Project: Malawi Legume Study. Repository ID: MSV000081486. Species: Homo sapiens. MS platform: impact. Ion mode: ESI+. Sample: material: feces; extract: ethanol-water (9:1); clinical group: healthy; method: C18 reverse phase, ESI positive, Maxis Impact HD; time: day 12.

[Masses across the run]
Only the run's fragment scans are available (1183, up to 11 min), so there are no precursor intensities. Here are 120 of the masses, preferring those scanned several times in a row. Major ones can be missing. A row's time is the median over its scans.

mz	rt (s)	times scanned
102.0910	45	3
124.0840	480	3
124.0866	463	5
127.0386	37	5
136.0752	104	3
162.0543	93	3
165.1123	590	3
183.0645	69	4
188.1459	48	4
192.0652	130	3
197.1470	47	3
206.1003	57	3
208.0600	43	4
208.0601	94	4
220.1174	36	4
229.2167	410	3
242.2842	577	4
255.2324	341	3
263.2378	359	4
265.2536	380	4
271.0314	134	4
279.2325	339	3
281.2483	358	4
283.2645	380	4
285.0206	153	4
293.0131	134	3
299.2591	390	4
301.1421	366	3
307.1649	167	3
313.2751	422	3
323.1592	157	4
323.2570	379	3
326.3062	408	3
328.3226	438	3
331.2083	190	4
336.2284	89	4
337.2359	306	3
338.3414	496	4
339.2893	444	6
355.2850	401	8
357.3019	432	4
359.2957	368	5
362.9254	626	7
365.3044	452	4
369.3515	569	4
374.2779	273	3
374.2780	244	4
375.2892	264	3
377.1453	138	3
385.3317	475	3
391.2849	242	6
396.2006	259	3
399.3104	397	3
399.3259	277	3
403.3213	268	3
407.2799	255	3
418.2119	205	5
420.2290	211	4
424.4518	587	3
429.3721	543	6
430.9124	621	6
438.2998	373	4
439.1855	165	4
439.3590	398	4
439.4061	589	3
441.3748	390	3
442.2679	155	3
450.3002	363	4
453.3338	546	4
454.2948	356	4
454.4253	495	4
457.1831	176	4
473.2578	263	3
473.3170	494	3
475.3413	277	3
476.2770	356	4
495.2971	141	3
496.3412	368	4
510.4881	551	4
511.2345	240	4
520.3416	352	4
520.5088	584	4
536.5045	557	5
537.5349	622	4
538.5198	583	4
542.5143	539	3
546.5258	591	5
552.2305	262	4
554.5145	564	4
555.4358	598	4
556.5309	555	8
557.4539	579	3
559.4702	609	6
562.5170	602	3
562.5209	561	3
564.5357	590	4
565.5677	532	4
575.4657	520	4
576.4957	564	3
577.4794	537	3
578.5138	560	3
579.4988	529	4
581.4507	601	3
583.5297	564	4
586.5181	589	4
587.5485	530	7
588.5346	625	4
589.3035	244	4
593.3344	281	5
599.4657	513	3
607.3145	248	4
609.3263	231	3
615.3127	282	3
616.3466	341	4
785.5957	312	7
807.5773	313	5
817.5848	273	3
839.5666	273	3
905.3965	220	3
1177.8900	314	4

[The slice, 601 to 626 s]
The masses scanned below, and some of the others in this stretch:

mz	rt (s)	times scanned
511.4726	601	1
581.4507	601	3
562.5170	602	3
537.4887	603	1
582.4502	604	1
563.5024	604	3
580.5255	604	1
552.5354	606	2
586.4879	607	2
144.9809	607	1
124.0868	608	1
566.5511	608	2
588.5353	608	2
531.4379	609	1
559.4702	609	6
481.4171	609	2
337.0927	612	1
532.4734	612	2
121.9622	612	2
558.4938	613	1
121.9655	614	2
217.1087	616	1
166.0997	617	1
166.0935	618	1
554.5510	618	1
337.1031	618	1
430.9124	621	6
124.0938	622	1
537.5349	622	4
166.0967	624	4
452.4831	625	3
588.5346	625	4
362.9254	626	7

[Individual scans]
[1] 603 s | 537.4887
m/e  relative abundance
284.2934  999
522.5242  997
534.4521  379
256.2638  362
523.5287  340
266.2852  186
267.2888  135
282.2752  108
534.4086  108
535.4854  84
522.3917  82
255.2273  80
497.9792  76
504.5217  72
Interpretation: Ion formula probably C34H65O4+. This scan alone may not settle the call. Some main peaks are unassigned, so the spectrum may be mixed.

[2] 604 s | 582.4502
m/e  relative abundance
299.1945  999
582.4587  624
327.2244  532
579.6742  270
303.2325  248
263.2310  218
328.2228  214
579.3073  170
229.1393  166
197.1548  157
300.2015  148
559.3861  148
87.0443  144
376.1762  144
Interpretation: Small ions: 87.0443 C4H7O2+. No formula scored well. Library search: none.

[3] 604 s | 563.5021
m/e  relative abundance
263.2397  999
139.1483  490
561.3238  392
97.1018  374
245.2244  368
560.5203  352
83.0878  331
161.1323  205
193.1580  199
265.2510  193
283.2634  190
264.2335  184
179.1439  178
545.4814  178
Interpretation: Ion formula probably C36H67O4+. This scan alone may not settle the call. Some main peaks are unassigned, so the spectrum may be mixed.

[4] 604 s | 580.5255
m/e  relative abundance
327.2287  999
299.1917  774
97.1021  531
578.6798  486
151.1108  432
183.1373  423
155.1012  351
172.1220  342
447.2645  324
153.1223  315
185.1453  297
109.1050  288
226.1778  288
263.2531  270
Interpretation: Ion formula probably C36H70NO4+. This scan alone may not settle the call. Some main peaks are unassigned, so the spectrum may be mixed.

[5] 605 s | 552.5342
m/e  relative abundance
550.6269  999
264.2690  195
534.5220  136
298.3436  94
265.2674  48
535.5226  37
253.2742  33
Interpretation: Ion formula probably C35H70NO3+. Some main peaks are unassigned, so the spectrum may be mixed.

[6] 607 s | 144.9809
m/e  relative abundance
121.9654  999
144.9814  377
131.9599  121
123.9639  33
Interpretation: Reads as inorganic or metal-containing ion. This scan alone may not settle the call.

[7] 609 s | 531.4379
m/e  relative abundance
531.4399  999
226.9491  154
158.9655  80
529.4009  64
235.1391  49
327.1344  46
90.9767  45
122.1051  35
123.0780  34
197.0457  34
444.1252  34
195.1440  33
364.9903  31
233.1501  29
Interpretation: Ion formula probably C32H60NaO4+. Another ion of the same compound would help confirm this.

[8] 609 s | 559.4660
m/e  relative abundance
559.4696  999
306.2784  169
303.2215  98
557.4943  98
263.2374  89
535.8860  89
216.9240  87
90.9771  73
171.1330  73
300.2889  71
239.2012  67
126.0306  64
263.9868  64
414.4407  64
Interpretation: Ion formula probably C34H64NaO4+. Another ion of the same compound would help confirm this.

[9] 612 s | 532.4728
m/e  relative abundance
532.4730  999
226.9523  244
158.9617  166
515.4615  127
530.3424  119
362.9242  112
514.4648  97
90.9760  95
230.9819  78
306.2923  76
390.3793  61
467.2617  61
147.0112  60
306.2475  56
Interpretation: Ion formula probably C34H62NO3+. This scan alone may not settle the call.

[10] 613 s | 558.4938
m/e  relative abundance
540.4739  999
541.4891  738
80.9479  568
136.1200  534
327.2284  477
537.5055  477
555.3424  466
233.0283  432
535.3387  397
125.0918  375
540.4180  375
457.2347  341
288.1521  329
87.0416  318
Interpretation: Ion formula probably C36H64NO3+. This scan alone may not settle the call.

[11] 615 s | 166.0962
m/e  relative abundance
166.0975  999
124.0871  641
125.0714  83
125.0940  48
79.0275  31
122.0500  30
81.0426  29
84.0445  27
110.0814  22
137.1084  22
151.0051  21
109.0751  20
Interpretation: Likely formula C8H11N3O ([M+H]+, ion C8H12N3O+).
Peak formulas, by exact mass:
  79.0275 C4H3N2+ (C4H9NO lost)
  84.0445 C4H6NO+ (C4H6N2 lost)
  124.0871 C6H10N3+ (C2H2O lost)
  125.0714 C6H9N2O+ (C2H3N lost)
  166.0975 C8H12N3O+ (precursor)
Ranked candidates for C8H11N3O [M+H]+:
  0.08 CC(=O)Nc1ccc(C)c(N)n1 (in silico)
  0.04 CC(=O)Nc1cc(C)cc(N)n1 (in silico)
  0.03 CC(=O)Nc1nc(N)ccc1C (in silico)
  0.85 not listed

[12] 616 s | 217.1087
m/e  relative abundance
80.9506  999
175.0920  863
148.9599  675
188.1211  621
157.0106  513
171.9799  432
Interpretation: Reads as inorganic or metal-containing ion. This scan alone may not settle the call.

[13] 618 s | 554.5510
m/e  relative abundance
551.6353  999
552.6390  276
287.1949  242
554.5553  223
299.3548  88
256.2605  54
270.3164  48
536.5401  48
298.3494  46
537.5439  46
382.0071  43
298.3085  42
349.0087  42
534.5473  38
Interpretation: Ion formula probably C35H72NO3+. This scan alone may not settle the call. Some main peaks are unassigned, so the spectrum may be mixed.

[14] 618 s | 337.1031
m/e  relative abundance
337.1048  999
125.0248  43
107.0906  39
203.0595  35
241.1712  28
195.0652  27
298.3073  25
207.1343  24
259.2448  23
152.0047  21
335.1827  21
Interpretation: Ion formula probably C18H18NaO5+. This scan alone may not settle the call.

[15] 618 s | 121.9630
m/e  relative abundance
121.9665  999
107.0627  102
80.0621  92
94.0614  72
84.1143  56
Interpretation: Reads as inorganic or metal-containing ion. This scan alone may not settle the call.

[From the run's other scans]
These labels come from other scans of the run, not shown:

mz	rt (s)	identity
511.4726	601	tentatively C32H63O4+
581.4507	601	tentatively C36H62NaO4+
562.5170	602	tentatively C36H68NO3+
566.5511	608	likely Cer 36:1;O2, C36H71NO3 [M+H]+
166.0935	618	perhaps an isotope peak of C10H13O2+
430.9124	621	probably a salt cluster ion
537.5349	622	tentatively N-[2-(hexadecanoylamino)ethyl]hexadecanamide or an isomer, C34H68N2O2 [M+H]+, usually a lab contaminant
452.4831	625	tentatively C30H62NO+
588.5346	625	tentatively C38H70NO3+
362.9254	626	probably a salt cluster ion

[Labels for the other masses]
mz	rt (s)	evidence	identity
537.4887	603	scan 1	tentatively C34H65O4+ (the spectrum may be mixed)
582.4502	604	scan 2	unknown
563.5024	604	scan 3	tentatively C36H67O4+ (the spectrum may be mixed)
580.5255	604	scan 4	tentatively C36H70NO4+ (the spectrum may be mixed)
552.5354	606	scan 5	tentatively C35H70NO3+ (the spectrum may be mixed)
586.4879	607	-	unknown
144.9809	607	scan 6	probably an inorganic or metal-containing ion
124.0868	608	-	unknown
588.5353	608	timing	probably [M+Na]+ of the molecule that gives 566.5511 (likely Cer 36:1;O2)
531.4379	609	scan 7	tentatively C32H60NaO4+
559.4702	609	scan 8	tentatively C34H64NaO4+
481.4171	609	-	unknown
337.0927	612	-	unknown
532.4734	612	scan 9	tentatively C34H62NO3+
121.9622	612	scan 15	probably an inorganic or metal-containing ion
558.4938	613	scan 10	tentatively C36H64NO3+
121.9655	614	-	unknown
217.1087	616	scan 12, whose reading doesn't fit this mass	unknown
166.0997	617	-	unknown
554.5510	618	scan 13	tentatively C35H72NO3+ (the spectrum may be mixed)
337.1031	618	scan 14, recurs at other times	tentatively C18H18NaO5+ (perhaps background, or a peak's tail)
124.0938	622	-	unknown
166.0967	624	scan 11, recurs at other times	probably C8H11N3O [M+H]+ (perhaps background, or a peak's tail)

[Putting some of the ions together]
- At 608 s, 2 masses probably come from one molecule, likely Cer 36:1;O2 (C36H71NO3): 566.5511 [M+H]+ and 588.5353 [M+Na]+.